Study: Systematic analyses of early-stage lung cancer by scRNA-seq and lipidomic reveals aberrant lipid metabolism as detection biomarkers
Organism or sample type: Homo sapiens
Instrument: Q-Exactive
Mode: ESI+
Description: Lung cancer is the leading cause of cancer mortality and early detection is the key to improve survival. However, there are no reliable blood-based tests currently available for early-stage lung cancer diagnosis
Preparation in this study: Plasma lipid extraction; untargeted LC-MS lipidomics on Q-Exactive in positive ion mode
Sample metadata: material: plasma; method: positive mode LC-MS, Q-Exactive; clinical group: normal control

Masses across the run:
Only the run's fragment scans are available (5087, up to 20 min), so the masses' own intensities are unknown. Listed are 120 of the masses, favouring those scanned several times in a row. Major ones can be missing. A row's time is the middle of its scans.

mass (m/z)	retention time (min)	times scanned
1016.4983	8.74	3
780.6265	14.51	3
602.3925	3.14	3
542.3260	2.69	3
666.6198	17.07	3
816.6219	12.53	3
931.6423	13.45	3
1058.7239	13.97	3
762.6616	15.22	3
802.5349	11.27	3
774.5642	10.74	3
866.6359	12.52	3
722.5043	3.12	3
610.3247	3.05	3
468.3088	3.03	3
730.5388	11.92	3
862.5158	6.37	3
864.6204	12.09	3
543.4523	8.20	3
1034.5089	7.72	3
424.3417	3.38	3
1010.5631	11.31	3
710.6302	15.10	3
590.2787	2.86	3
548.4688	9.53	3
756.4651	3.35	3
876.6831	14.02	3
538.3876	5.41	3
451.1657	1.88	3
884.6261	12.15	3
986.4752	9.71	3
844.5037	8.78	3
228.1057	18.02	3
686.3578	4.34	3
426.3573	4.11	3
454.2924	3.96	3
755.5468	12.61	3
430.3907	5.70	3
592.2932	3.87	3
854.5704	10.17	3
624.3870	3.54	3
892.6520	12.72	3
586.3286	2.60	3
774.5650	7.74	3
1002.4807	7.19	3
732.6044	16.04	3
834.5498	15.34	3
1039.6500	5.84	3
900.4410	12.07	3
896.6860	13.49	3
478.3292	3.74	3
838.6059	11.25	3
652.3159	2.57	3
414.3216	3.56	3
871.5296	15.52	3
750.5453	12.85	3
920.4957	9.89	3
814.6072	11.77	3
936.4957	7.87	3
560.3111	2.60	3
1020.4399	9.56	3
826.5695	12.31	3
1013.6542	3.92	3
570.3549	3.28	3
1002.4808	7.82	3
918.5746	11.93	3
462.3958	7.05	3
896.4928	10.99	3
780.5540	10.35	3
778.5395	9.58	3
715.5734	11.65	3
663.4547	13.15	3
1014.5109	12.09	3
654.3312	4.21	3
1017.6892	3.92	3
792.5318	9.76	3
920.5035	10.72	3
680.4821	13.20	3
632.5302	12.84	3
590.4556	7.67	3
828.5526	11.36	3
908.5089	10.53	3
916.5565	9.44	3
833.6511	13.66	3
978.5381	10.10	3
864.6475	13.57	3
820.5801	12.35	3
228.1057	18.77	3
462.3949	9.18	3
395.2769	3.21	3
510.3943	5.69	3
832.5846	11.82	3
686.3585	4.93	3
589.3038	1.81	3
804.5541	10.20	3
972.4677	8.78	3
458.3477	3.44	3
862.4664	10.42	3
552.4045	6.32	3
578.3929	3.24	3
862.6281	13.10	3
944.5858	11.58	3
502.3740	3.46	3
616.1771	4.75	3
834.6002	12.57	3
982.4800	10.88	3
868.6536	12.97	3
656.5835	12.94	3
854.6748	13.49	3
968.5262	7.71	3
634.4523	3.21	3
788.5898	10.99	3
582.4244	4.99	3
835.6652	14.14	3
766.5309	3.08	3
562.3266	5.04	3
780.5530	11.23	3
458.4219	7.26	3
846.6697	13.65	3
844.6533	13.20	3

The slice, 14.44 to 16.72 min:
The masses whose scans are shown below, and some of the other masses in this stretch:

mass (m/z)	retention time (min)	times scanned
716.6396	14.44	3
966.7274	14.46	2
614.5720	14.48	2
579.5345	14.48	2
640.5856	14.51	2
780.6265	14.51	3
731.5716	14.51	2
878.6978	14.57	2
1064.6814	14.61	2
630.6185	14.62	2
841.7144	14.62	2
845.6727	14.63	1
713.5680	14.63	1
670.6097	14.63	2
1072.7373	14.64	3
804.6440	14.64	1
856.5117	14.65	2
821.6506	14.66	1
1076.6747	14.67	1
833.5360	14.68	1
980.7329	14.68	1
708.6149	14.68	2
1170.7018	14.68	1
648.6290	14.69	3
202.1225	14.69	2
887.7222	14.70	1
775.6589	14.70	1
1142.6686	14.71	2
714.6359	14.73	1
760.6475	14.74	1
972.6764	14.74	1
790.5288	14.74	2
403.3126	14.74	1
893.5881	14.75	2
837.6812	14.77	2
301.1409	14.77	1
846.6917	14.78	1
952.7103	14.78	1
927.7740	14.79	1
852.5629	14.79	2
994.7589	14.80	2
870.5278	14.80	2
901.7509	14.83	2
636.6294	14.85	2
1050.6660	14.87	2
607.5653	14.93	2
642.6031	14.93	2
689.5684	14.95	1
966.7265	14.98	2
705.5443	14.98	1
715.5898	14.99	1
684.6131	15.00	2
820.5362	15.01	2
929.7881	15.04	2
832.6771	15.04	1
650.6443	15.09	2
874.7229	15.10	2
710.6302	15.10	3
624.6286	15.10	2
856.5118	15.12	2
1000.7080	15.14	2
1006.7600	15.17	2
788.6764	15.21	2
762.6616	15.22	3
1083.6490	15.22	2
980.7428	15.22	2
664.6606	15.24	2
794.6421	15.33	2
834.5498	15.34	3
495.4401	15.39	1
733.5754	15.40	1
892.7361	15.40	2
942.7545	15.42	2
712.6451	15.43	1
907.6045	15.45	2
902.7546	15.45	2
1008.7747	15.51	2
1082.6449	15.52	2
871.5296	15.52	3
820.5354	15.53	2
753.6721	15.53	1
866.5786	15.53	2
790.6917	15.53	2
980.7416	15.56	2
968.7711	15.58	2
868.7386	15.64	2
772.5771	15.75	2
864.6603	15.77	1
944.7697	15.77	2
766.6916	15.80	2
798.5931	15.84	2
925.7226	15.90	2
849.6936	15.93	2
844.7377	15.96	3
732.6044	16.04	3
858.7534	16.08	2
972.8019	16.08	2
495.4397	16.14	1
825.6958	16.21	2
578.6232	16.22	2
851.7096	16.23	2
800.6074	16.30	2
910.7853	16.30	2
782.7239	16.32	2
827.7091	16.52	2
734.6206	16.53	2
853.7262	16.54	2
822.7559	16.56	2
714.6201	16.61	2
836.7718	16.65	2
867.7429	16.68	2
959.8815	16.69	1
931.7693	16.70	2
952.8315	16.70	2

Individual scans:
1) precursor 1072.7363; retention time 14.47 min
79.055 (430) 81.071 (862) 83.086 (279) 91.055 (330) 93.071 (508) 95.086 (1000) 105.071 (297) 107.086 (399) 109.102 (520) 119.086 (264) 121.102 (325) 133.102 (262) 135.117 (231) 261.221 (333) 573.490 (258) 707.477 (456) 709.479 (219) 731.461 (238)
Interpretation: By mass alone: 133.102 C10H13+, 121.102 C9H13+, 119.086 C9H11+, 109.102 C8H13+, 107.086 C8H11+, 105.071 C8H9+, 95.086 C7H11+, 93.071 C7H9+, 91.055 C7H7+, 83.086 C6H11+, 81.071 C6H9+, 79.055 C6H7+.

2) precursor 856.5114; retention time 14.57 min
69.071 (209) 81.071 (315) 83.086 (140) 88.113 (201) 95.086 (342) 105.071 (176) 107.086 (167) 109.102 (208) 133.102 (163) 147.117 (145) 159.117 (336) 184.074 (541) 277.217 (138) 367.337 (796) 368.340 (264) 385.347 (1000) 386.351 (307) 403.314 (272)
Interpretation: By mass alone: 133.102 C10H13+, 109.102 C8H13+, 107.086 C8H11+, 105.071 C8H9+, 95.086 C7H11+, 88.113 C5H14N+, 83.086 C6H11+, 81.071 C6H9+, 69.071 C5H9+.

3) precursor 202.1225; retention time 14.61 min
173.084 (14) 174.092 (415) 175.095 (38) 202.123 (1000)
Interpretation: [M+H]+ of C13H15NO; best candidate, uncertain: 6-ethoxy-2,4-dimethylquinoline, CCOc1ccc2nc(C)cc(C)c2c1. (p = 0.66).
Chance of each structure for C13H15NO [M+H]+:
- 6-ethoxy-2,4-dimethylquinoline, CCOc1ccc2nc(C)cc(C)c2c1: 66%
- other: 34%
Assigned peaks:
- m/z 174.092 C11H12NO+ (loss of C2H4)
- m/z 202.123 C13H16NO+ precursor

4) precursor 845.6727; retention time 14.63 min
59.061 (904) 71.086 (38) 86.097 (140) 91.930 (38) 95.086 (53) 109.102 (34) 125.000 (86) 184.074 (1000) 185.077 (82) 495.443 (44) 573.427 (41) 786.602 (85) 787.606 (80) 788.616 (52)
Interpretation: By mass alone: 95.086 C7H11+, 86.097 C5H12N+, 59.061 C2H7N2+.

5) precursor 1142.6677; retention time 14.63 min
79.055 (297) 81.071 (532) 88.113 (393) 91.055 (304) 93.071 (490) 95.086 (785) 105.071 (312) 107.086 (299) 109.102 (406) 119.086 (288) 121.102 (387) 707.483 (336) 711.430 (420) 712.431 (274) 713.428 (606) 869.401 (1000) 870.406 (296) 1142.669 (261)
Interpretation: By mass alone: 121.102 C9H13+, 119.086 C9H11+, 109.102 C8H13+, 107.086 C8H11+, 105.071 C8H9+, 95.086 C7H11+, 93.071 C7H9+, 91.055 C7H7+, 88.113 C5H14N+, 81.071 C6H9+, 79.055 C6H7+.

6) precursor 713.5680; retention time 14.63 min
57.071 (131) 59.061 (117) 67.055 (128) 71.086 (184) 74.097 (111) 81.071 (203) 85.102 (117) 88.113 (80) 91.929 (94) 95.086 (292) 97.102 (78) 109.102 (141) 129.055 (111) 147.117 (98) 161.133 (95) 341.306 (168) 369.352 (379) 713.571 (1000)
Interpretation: Best ion formula, uncertain: C43H78NaO6+.
Assigned peaks:
- m/z 57.071 C4H9+
- m/z 67.055 C5H7+
- m/z 71.086 C5H11+
- m/z 81.071 C6H9+
- m/z 85.102 C6H13+
- m/z 95.086 C7H11+
- m/z 97.102 C7H13+
- m/z 109.102 C8H13+
- m/z 129.055 C6H9O3+
- m/z 147.117 C11H15+
- m/z 161.133 C12H17+
- m/z 341.306 C21H41O3+
- m/z 713.571 C43H78NaO6+ precursor

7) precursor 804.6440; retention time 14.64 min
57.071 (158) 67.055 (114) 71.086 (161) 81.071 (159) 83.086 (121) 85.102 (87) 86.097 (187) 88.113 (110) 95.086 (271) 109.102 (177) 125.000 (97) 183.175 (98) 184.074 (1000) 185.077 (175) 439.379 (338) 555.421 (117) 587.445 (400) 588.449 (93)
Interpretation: Lipid: PC 37:0 (C45H90NO8P, [M+H]+).
Assigned peaks:
- m/z 57.071 C4H9+
- m/z 67.055 C5H7+
- m/z 71.086 C5H11+
- m/z 81.071 C6H9+
- m/z 83.086 C6H11+
- m/z 85.102 C6H13+
- m/z 86.097 C5H12N+
- m/z 88.113 C5H14N+
- m/z 95.086 C7H11+
- m/z 109.102 C8H13+
- m/z 125.000 C2H6O4P+
- m/z 183.175 C12H23O+
- m/z 439.379 C27H51O4+
- m/z 587.445 C33H64O6P+

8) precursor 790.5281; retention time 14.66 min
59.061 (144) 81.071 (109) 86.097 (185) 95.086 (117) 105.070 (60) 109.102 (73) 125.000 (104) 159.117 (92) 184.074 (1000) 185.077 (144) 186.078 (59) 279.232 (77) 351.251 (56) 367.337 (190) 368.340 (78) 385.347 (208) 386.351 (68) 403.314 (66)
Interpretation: Best ion formula, uncertain: C41H77NO11P+. (p = 0.76).
Chance of each structure for C41H77NO11P [M+H]+:
- CCCCCCCCCCCCCCC(=O)OCC(COP(=O)(O)OCC[N+](C)(C)C)OC(=O)CC=CCC1C(O)CC(O)C1C=CC(O)CCCCC: 10%
- CCCCCCCCCCCCCCC(=O)OC(COC(=O)CC=CCC1C(O)CC(O)C1C=CC(O)CCCCC)COP(=O)(O)OCC[N+](C)(C)C: 8%
- CCCCCCCCCCCCCCCC(=O)OCC(COP(=O)(O)OCC[N+](C)(C)C)OC(=O)CCCCCCCC(C=CC=O)OC1CCCCO1: 5%
- other: 77%
Assigned peaks:
- m/z 81.071 C6H9+
- m/z 86.097 C5H12N+
- m/z 95.086 C7H11+
- m/z 105.070 C8H9+
- m/z 109.102 C8H13+
- m/z 125.000 C2H6O4P+
- m/z 159.117 C12H15+
- m/z 279.232 C18H31O2+
- m/z 367.337 C27H43+
- m/z 385.347 C27H45O+

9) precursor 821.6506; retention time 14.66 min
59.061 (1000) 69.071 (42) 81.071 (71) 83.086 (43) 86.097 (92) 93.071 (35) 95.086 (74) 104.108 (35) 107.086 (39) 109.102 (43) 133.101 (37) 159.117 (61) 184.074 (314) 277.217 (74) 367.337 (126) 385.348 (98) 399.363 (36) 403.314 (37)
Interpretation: By mass alone: 95.086 C7H11+, 86.097 C5H12N+, 81.071 C6H9+, 59.061 C2H7N2+.

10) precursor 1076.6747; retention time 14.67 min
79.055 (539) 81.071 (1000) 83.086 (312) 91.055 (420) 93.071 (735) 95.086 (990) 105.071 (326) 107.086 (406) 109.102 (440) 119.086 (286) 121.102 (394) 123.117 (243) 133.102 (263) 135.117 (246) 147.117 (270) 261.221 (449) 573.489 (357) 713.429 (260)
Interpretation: By mass alone: 133.102 C10H13+, 123.117 C9H15+, 121.102 C9H13+, 119.086 C9H11+, 109.102 C8H13+, 107.086 C8H11+, 105.071 C8H9+, 95.086 C7H11+, 93.071 C7H9+, 91.055 C7H7+, 83.086 C6H11+, 81.071 C6H9+, 79.055 C6H7+.

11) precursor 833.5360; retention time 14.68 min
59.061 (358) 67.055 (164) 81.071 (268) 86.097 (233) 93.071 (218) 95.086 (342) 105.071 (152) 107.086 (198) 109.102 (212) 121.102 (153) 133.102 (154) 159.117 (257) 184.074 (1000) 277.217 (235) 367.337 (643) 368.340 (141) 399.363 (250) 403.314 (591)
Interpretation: By mass alone: 133.102 C10H13+, 121.102 C9H13+, 109.102 C8H13+, 107.086 C8H11+, 105.071 C8H9+, 95.086 C7H11+, 93.071 C7H9+, 86.097 C5H12N+, 81.071 C6H9+, 67.055 C5H7+, 59.061 C2H7N2+.

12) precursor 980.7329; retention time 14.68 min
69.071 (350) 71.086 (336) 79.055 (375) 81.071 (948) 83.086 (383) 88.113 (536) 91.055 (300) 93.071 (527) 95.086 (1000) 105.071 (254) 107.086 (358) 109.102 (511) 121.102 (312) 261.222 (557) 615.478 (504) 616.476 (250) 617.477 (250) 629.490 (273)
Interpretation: By mass alone: 121.102 C9H13+, 109.102 C8H13+, 107.086 C8H11+, 105.071 C8H9+, 95.086 C7H11+, 93.071 C7H9+, 91.055 C7H7+, 88.113 C5H14N+, 83.086 C6H11+, 81.071 C6H9+, 79.055 C6H7+, 71.086 C5H11+, 69.071 C5H9+.

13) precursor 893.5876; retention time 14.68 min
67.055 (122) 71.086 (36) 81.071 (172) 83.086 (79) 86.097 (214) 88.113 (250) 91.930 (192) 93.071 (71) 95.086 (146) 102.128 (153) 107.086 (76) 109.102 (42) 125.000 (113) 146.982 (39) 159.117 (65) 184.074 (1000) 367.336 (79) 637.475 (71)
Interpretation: By mass alone: 107.086 C8H11+, 102.128 C6H16N+, 95.086 C7H11+, 93.071 C7H9+, 88.113 C5H14N+, 86.097 C5H12N+, 83.086 C6H11+, 81.071 C6H9+, 67.055 C5H7+.

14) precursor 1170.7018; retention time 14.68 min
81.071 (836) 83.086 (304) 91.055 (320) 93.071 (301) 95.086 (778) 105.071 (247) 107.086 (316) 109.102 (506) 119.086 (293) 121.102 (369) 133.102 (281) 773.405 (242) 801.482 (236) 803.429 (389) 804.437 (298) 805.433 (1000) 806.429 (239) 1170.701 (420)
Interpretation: By mass alone: 133.102 C10H13+, 121.102 C9H13+, 119.086 C9H11+, 109.102 C8H13+, 107.086 C8H11+, 105.071 C8H9+, 95.086 C7H11+, 93.071 C7H9+, 91.055 C7H7+, 83.086 C6H11+, 81.071 C6H9+.

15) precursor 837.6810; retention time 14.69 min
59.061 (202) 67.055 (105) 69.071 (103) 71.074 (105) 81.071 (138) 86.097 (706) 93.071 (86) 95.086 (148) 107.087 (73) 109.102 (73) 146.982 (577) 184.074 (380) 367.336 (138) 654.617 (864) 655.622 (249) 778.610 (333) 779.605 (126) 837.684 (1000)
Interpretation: C47H95N2NaO6P+; most likely C47H95N2O6P as [M+Na]+. No structure assigned. (p = 0.88).
Assigned peaks:
- m/z 59.061 C2H7N2+
- m/z 67.055 C5H7+
- m/z 69.071 C5H9+
- m/z 81.071 C6H9+
- m/z 86.097 C5H12N+
- m/z 93.071 C7H9+
- m/z 95.086 C7H11+
- m/z 107.087 C8H11+
- m/z 109.102 C8H13+
- m/z 778.610 C44H86NNaO6P+ (loss of C3H9N)
- m/z 779.605 C43H85N2NaO6P+ (loss of C4H10)
- m/z 837.684 C47H95N2NaO6P+ precursor

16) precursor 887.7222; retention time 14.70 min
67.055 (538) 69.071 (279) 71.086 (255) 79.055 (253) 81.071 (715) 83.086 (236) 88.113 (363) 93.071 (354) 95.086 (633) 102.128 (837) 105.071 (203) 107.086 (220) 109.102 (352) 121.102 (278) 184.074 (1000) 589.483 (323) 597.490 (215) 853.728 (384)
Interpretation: Tentatively the lipid PC 42:2 (C50H96NO8P, [M+NH4]+). This ion alone may not settle the call. (p = 0.56).
Assigned peaks:
- m/z 67.055 C5H7+
- m/z 69.071 C5H9+
- m/z 71.086 C5H11+
- m/z 79.055 C6H7+
- m/z 81.071 C6H9+
- m/z 83.086 C6H11+
- m/z 88.113 C5H14N+
- m/z 93.071 C7H9+
- m/z 95.086 C7H11+
- m/z 102.128 C6H16N+
- m/z 105.071 C8H9+
- m/z 107.086 C8H11+
- m/z 109.102 C8H13+
- m/z 121.102 C9H13+

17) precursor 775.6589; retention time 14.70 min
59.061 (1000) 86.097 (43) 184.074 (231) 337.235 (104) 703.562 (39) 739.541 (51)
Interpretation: Best ion formula, uncertain: C47H87N2O6+. This ion alone may not settle the call. (p = 0.86).
Assigned peaks:
- m/z 59.061 C2H7N2+
- m/z 86.097 C5H12N+
- m/z 337.235 C15H33N2O6+

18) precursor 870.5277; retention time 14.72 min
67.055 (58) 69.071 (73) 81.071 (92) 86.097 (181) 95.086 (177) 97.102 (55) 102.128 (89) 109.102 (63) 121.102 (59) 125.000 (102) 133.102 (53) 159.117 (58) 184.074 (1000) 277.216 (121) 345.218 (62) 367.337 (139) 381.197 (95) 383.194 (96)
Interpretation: By mass alone: 133.102 C10H13+, 121.102 C9H13+, 109.102 C8H13+, 102.128 C6H16N+, 97.102 C7H13+, 95.086 C7H11+, 86.097 C5H12N+, 81.071 C6H9+, 69.071 C5H9+, 67.055 C5H7+.

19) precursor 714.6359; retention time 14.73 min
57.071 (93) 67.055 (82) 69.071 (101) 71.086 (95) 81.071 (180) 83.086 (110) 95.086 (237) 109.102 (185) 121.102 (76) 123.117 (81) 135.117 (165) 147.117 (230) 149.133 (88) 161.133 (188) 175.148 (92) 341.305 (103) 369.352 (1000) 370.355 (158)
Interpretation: Best ion formula, uncertain: C46H84NO4+. (p = 0.76).
Assigned peaks:
- m/z 57.071 C4H9+
- m/z 67.055 C5H7+
- m/z 69.071 C5H9+
- m/z 71.086 C5H11+
- m/z 81.071 C6H9+
- m/z 83.086 C6H11+
- m/z 95.086 C7H11+
- m/z 109.102 C8H13+
- m/z 121.102 C9H13+
- m/z 123.117 C9H15+
- m/z 135.117 C10H15+
- m/z 147.117 C11H15+
- m/z 149.133 C11H17+
- m/z 161.133 C12H17+
- m/z 175.148 C13H19+
- m/z 341.305 C21H41O3+
- m/z 369.352 C27H45+

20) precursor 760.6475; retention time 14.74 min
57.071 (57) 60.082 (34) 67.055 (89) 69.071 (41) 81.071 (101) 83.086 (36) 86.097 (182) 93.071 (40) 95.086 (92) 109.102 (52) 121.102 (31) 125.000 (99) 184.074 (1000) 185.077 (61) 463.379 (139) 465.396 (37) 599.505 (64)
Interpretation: By mass alone: 109.102 C8H13+, 95.086 C7H11+, 86.097 C5H12N+, 81.071 C6H9+, 67.055 C5H7+, 57.071 C4H9+.

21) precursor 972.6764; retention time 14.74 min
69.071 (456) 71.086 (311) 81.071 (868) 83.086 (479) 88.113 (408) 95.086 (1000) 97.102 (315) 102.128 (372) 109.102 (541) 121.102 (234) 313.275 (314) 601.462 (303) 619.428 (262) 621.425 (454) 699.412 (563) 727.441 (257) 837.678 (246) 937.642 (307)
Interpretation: Neutral losses: H2O + NH3 to 937.642. By mass alone: 121.102 C9H13+, 109.102 C8H13+, 102.128 C6H16N+, 97.102 C7H13+, 95.086 C7H11+, 88.113 C5H14N+, 83.086 C6H11+, 81.071 C6H9+, 71.086 C5H11+, 69.071 C5H9+.

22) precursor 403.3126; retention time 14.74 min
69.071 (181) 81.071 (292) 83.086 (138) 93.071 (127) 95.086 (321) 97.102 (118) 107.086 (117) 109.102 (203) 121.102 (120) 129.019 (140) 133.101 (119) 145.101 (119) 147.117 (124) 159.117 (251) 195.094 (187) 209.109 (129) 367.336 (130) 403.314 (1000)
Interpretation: Ranked ion formulas (unconfirmed): C28H39N2+ 0.14. Neutral losses: HCl to 367.336. By mass alone: 121.102 C9H13+, 109.102 C8H13+, 107.086 C8H11+, 97.102 C7H13+, 95.086 C7H11+, 93.071 C7H9+, 83.086 C6H11+, 81.071 C6H9+, 69.071 C5H9+.

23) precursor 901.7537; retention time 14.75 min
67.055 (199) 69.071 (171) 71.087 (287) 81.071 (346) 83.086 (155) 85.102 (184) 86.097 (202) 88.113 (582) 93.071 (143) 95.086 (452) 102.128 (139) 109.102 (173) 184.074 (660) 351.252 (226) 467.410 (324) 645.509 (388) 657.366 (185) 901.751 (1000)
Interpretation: By mass alone: 109.102 C8H13+, 102.128 C6H16N+, 95.086 C7H11+, 93.071 C7H9+, 88.113 C5H14N+, 86.097 C5H12N+, 85.102 C6H13+, 83.086 C6H11+, 81.071 C6H9+, 71.087 C5H11+, 69.071 C5H9+, 67.055 C5H7+.

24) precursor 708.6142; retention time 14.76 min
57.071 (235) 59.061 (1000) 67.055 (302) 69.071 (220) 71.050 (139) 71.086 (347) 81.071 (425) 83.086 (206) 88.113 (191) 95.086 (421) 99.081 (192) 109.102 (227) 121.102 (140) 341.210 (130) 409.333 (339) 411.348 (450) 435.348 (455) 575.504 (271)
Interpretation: Ion formula C43H82NO6+; adduct and structure open. (p = 0.99). Likely class: Glycerolipids.
Assigned peaks:
- m/z 57.071 C4H9+
- m/z 67.055 C5H7+
- m/z 69.071 C5H9+
- m/z 71.050 C4H7O+
- m/z 71.086 C5H11+
- m/z 81.071 C6H9+
- m/z 83.086 C6H11+
- m/z 95.086 C7H11+
- m/z 99.081 C6H11O+
- m/z 109.102 C8H13+
- m/z 121.102 C9H13+
- m/z 409.333 C25H45O4+
- m/z 411.348 C25H47O4+
- m/z 435.348 C27H47O4+
- m/z 575.504 C37H67O4+

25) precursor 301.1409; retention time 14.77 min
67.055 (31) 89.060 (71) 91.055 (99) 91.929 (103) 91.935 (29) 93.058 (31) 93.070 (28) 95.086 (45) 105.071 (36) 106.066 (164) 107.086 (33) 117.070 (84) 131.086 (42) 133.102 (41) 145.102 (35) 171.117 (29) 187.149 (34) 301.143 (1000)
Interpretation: By mass alone: 145.102 C11H13+, 133.102 C10H13+, 117.070 C9H9+, 107.086 C8H11+, 106.066 C7H8N+, 105.071 C8H9+, 95.086 C7H11+, 93.070 C7H9+, 91.055 C7H7+, 89.060 C4H9O2+, 67.055 C5H7+.

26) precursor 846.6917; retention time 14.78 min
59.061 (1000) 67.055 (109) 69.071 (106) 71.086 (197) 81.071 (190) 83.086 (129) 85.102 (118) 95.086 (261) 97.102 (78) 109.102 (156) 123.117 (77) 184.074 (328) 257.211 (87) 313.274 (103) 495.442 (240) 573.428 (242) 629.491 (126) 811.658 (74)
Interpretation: By mass alone: 123.117 C9H15+, 109.102 C8H13+, 97.102 C7H13+, 95.086 C7H11+, 85.102 C6H13+, 83.086 C6H11+, 81.071 C6H9+, 71.086 C5H11+, 69.071 C5H9+, 67.055 C5H7+, 59.061 C2H7N2+.

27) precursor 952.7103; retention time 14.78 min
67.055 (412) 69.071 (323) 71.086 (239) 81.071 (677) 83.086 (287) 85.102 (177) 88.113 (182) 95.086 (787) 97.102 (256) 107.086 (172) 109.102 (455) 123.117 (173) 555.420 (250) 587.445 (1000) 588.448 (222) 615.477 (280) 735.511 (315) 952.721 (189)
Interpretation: By mass alone: 123.117 C9H15+, 109.102 C8H13+, 107.086 C8H11+, 97.102 C7H13+, 95.086 C7H11+, 88.113 C5H14N+, 85.102 C6H13+, 83.086 C6H11+, 81.071 C6H9+, 71.086 C5H11+, 69.071 C5H9+, 67.055 C5H7+.

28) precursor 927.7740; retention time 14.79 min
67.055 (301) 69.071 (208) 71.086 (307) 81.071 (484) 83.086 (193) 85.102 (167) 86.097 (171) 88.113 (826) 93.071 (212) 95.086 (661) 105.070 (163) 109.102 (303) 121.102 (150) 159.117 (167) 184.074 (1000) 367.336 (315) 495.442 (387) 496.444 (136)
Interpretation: By mass alone: 121.102 C9H13+, 109.102 C8H13+, 105.070 C8H9+, 95.086 C7H11+, 93.071 C7H9+, 88.113 C5H14N+, 86.097 C5H12N+, 85.102 C6H13+, 83.086 C6H11+, 81.071 C6H9+, 71.086 C5H11+, 69.071 C5H9+, 67.055 C5H7+.

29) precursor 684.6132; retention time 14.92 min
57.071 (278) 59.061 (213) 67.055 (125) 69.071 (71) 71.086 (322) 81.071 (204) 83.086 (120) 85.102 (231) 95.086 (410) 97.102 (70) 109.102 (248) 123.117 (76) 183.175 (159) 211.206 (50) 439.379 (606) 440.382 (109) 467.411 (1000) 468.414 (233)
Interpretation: triacylglycerol; TG 38:0; C41H78O6; [M+NH4]+.
Assigned peaks:
- m/z 57.071 C4H9+
- m/z 67.055 C5H7+
- m/z 69.071 C5H9+
- m/z 71.086 C5H11+
- m/z 81.071 C6H9+
- m/z 83.086 C6H11+
- m/z 85.102 C6H13+
- m/z 95.086 C7H11+
- m/z 97.102 C7H13+
- m/z 109.102 C8H13+
- m/z 123.117 C9H15+
- m/z 183.175 C12H23O+
- m/z 211.206 C14H27O+
- m/z 439.379 C27H51O4+
- m/z 467.411 C29H55O4+

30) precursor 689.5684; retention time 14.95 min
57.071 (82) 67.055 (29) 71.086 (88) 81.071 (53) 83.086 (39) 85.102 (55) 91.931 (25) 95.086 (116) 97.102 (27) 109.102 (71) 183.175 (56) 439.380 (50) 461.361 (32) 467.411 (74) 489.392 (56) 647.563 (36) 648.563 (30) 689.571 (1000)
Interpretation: Comes out with scan 29, and together they fit one molecule, C41H78O6, as [M+NH4]+ there and [M+Na]+ here. That would make the ion C41H78NaO6+.
Assigned peaks:
- m/z 57.071 C4H9+
- m/z 67.055 C5H7+
- m/z 71.086 C5H11+
- m/z 81.071 C6H9+
- m/z 83.086 C6H11+
- m/z 85.102 C6H13+
- m/z 95.086 C7H11+
- m/z 97.102 C7H13+
- m/z 109.102 C8H13+
- m/z 183.175 C12H23O+
- m/z 461.361 C27H50NaO4+
- m/z 489.392 C29H54NaO4+
- m/z 647.563 C39H76NaO5+ (loss of C2H2O)
- m/z 689.571 C41H78NaO6+ precursor

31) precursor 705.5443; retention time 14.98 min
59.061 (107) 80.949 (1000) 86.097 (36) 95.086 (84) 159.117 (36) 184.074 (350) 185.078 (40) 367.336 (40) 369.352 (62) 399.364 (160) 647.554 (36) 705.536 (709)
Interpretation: Elutes with scan 29, and together they fit one molecule, C41H78O6, as [M+NH4]+ there and [M+K]+ here. Going by this scan only: By mass alone: 95.086 C7H11+, 59.061 C2H7N2+.

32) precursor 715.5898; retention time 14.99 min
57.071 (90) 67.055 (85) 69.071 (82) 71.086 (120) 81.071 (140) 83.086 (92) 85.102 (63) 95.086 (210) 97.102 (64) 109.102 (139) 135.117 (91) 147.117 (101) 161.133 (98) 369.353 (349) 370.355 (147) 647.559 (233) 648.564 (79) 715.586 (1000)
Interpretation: Best ion formula, uncertain: C43H80NaO6+.
Assigned peaks:
- m/z 57.071 C4H9+
- m/z 67.055 C5H7+
- m/z 69.071 C5H9+
- m/z 71.086 C5H11+
- m/z 81.071 C6H9+
- m/z 83.086 C6H11+
- m/z 85.102 C6H13+
- m/z 95.086 C7H11+
- m/z 97.102 C7H13+
- m/z 109.102 C8H13+
- m/z 135.117 C10H15+
- m/z 147.117 C11H15+
- m/z 161.133 C12H17+
- m/z 647.559 C39H76NaO5+ (loss of C4H4O)
- m/z 715.586 C43H80NaO6+ precursor

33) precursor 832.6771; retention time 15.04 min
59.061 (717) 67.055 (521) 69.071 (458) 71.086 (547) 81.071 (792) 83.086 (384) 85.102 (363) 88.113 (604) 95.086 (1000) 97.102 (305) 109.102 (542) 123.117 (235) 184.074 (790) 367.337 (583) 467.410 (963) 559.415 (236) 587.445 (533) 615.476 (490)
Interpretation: Level 3: PC 39:0 | C47H94NO8P | [M+H]+.
Assigned peaks:
- m/z 67.055 C5H7+
- m/z 69.071 C5H9+
- m/z 71.086 C5H11+
- m/z 81.071 C6H9+
- m/z 83.086 C6H11+
- m/z 85.102 C6H13+
- m/z 88.113 C5H14N+
- m/z 95.086 C7H11+
- m/z 97.102 C7H13+
- m/z 109.102 C8H13+
- m/z 123.117 C9H15+
- m/z 367.337 C27H43+
- m/z 467.410 C29H55O4+
- m/z 559.415 C31H60O6P+
- m/z 587.445 C33H64O6P+
- m/z 615.476 C35H68O6P+

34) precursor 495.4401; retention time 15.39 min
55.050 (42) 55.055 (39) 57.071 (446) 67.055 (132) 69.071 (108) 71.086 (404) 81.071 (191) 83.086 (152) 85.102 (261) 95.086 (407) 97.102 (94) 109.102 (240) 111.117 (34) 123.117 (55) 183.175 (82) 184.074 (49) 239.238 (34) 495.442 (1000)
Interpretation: Best ion formula, uncertain: C31H59O4+.
Assigned peaks:
- m/z 55.055 C4H7+
- m/z 57.071 C4H9+
- m/z 67.055 C5H7+
- m/z 69.071 C5H9+
- m/z 71.086 C5H11+
- m/z 81.071 C6H9+
- m/z 83.086 C6H11+
- m/z 85.102 C6H13+
- m/z 95.086 C7H11+
- m/z 97.102 C7H13+
- m/z 109.102 C8H13+
- m/z 111.117 C8H15+
- m/z 123.117 C9H15+
- m/z 183.175 C12H23O+
- m/z 239.238 C16H31O+
- m/z 495.442 C31H59O4+ precursor

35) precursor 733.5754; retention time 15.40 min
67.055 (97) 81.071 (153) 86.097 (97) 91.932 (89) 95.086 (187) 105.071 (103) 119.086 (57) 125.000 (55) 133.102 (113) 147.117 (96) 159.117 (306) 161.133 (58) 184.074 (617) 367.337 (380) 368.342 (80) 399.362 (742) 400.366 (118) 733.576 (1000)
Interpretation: By mass alone: 133.102 C10H13+, 119.086 C9H11+, 105.071 C8H9+, 95.086 C7H11+, 86.097 C5H12N+, 81.071 C6H9+, 67.055 C5H7+.

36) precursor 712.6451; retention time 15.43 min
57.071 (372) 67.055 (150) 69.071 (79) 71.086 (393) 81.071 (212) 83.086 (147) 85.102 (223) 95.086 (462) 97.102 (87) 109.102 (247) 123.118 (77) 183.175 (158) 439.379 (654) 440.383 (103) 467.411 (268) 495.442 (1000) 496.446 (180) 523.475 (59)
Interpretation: triacylglycerol; TG 40:0; C43H82O6; [M+NH4]+.
Assigned peaks:
- m/z 57.071 C4H9+
- m/z 67.055 C5H7+
- m/z 69.071 C5H9+
- m/z 71.086 C5H11+
- m/z 81.071 C6H9+
- m/z 83.086 C6H11+
- m/z 85.102 C6H13+
- m/z 95.086 C7H11+
- m/z 97.102 C7H13+
- m/z 109.102 C8H13+
- m/z 123.118 C9H15+
- m/z 183.175 C12H23O+
- m/z 439.379 C27H51O4+
- m/z 467.411 C29H55O4+
- m/z 495.442 C31H59O4+
- m/z 523.475 C33H63O4+

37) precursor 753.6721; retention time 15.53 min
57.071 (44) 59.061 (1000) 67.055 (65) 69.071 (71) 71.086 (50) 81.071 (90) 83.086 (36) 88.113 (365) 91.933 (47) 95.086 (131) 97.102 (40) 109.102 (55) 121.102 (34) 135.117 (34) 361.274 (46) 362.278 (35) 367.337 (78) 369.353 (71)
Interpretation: Ranked ion formulas (unconfirmed): C45H89N2O6+ 0.21. By mass alone: 109.102 C8H13+, 95.086 C7H11+, 88.113 C5H14N+, 81.071 C6H9+, 69.071 C5H9+, 67.055 C5H7+, 59.061 C2H7N2+.

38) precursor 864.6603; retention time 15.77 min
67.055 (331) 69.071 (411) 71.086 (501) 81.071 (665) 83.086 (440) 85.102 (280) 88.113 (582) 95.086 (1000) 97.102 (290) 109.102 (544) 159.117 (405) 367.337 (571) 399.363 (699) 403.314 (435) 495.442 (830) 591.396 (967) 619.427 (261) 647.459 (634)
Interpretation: By mass alone: 109.102 C8H13+, 97.102 C7H13+, 95.086 C7H11+, 88.113 C5H14N+, 85.102 C6H13+, 83.086 C6H11+, 81.071 C6H9+, 71.086 C5H11+, 69.071 C5H9+, 67.055 C5H7+.

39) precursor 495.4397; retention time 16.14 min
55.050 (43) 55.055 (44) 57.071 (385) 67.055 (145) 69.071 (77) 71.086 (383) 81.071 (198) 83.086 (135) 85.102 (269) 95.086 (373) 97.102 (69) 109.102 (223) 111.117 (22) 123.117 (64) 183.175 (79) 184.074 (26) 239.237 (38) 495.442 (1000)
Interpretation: Best ion formula, uncertain: C31H59O4+.
Assigned peaks:
- m/z 55.055 C4H7+
- m/z 57.071 C4H9+
- m/z 67.055 C5H7+
- m/z 69.071 C5H9+
- m/z 71.086 C5H11+
- m/z 81.071 C6H9+
- m/z 83.086 C6H11+
- m/z 85.102 C6H13+
- m/z 95.086 C7H11+
- m/z 97.102 C7H13+
- m/z 109.102 C8H13+
- m/z 111.117 C8H15+
- m/z 123.117 C9H15+
- m/z 183.175 C12H23O+
- m/z 239.237 C16H31O+
- m/z 495.442 C31H59O4+ precursor

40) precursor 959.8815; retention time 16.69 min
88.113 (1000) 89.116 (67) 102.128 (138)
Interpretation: Best ion formula, uncertain: C61H116NO6+. The selected precursor is its M+1 isotope peak. (p = 0.66)

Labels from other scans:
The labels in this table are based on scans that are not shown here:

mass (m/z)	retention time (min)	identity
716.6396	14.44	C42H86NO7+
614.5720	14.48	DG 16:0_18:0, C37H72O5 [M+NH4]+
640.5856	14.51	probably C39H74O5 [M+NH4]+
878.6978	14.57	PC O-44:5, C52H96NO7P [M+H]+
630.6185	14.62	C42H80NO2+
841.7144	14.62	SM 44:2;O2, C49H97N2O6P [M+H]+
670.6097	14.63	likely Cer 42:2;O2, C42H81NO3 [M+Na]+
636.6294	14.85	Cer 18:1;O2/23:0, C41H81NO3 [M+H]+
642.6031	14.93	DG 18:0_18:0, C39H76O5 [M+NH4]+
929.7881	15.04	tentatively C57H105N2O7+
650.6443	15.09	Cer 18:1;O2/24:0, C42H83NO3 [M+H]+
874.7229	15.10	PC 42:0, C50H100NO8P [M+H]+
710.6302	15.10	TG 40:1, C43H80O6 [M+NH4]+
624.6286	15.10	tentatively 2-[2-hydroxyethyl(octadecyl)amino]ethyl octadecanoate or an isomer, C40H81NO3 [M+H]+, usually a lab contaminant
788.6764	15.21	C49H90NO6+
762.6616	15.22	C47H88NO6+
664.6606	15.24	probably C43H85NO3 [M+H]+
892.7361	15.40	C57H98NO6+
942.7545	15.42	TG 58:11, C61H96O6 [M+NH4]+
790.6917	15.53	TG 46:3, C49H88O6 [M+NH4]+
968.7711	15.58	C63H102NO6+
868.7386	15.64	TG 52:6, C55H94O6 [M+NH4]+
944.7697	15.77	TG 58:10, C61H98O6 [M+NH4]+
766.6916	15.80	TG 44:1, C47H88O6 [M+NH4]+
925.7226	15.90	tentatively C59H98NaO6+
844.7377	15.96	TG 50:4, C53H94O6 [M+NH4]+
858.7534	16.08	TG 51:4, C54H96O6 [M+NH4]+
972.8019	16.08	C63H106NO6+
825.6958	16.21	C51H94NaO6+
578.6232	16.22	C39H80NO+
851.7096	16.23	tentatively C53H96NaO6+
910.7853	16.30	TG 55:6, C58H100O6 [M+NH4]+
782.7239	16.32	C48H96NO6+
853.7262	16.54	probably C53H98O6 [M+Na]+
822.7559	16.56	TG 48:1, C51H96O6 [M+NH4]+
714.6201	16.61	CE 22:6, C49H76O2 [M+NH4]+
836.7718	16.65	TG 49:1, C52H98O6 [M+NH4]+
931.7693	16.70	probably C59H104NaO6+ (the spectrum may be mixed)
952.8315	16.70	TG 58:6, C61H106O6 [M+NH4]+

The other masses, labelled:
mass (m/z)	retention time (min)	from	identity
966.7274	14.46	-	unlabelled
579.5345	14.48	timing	probably [M+H-H2O]+ of the molecule that gives 614.5720 (DG 16:0_18:0)
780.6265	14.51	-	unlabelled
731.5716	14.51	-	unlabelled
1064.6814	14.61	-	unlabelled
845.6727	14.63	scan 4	unlabelled
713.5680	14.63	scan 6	tentatively C43H78NaO6+
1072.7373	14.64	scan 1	unlabelled
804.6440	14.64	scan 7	PC 37:0, C45H90NO8P [M+H]+
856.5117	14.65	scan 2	unlabelled
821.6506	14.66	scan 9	unlabelled
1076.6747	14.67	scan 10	unlabelled
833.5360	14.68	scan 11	unlabelled
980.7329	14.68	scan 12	unlabelled
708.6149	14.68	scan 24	C43H82NO6+
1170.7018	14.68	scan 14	unlabelled
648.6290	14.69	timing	probably [M+H]+ of the molecule that gives 670.6097 (likely Cer 42:2;O2)
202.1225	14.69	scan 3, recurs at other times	tentatively 6-ethoxy-2,4-dimethylquinoline, C13H15NO [M+H]+ (perhaps background, or a peak's tail)
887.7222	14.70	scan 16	tentatively PC 42:2, C50H96NO8P [M+NH4]+
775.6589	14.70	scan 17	tentatively C47H87N2O6+
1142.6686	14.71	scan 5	unlabelled
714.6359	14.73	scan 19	tentatively C46H84NO4+
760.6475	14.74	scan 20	unlabelled
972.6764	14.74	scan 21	unlabelled
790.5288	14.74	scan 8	tentatively C41H77NO11P+
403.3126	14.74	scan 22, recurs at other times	unlabelled (perhaps background, or a peak's tail)
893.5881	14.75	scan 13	unlabelled
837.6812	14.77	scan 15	probably C47H95N2O6P [M+Na]+
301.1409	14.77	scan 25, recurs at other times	unlabelled (perhaps background, or a peak's tail)
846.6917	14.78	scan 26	unlabelled
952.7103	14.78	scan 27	unlabelled
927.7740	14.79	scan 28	unlabelled
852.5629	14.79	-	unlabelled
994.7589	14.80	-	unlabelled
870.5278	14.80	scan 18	unlabelled
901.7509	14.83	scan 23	unlabelled
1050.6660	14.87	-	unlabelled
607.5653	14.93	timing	probably [M+H-H2O]+ of the molecule that gives 642.6031 (DG 18:0_18:0)
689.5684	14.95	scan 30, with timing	probably [M+Na]+ of the molecule that gives 684.6131 (TG 38:0)
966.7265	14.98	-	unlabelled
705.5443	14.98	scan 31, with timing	probably [M+K]+ of the molecule that gives 684.6131 (TG 38:0)
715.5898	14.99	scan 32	tentatively C43H80NaO6+
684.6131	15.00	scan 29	TG 38:0, C41H78O6 [M+NH4]+
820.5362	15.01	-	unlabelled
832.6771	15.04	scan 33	PC 39:0, C47H94NO8P [M+H]+
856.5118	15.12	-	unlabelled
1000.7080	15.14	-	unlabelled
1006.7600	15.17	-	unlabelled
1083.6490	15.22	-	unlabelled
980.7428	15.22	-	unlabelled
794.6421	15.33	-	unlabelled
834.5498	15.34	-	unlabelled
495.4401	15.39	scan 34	tentatively C31H59O4+
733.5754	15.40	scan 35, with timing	probably [M+K]+ of the molecule that gives 712.6451 (TG 40:0)
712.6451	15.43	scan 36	TG 40:0, C43H82O6 [M+NH4]+
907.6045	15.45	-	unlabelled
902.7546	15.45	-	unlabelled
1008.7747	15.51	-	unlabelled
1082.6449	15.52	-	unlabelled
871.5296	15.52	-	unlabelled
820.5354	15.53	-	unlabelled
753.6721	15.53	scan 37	unlabelled
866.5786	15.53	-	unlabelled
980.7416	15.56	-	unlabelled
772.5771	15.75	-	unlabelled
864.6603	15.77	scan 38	unlabelled
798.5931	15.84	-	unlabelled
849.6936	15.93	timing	probably [M+Na]+ of the molecule that gives 844.7377 (TG 50:4)
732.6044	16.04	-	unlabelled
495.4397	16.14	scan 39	tentatively C31H59O4+
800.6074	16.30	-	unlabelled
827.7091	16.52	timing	probably [M+Na]+ of the molecule that gives 822.7559 (TG 48:1)
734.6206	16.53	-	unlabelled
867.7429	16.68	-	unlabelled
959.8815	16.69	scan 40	perhaps an isotope peak of C61H116NO6+

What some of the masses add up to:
- At 14.48 min, 2 masses probably come from one molecule, DG 16:0_18:0 (C37H72O5): 614.5720 [M+NH4]+ and 579.5345 [M+H-H2O]+.
- At 14.63 min, 2 masses probably come from one molecule, likely Cer 42:2;O2 (C42H81NO3): 670.6097 [M+Na]+ and 648.6290 [M+H]+.
- At 14.93 min, 2 masses probably come from one molecule, DG 18:0_18:0 (C39H76O5): 642.6031 [M+NH4]+ and 607.5653 [M+H-H2O]+.
- At 15.00 min, 3 masses probably come from one molecule, TG 38:0 (C41H78O6): 684.6131 [M+NH4]+, 689.5684 [M+Na]+ and 705.5443 [M+K]+.
- At 15.43 min, 2 masses probably come from one molecule, TG 40:0 (C43H82O6): 712.6451 [M+NH4]+ and 733.5754 [M+K]+.
- At 15.96 min, 2 masses probably come from one molecule, TG 50:4 (C53H94O6): 844.7377 [M+NH4]+ and 849.6936 [M+Na]+.
- At 16.56 min, 2 masses probably come from one molecule, TG 48:1 (C51H96O6): 822.7559 [M+NH4]+ and 827.7091 [M+Na]+.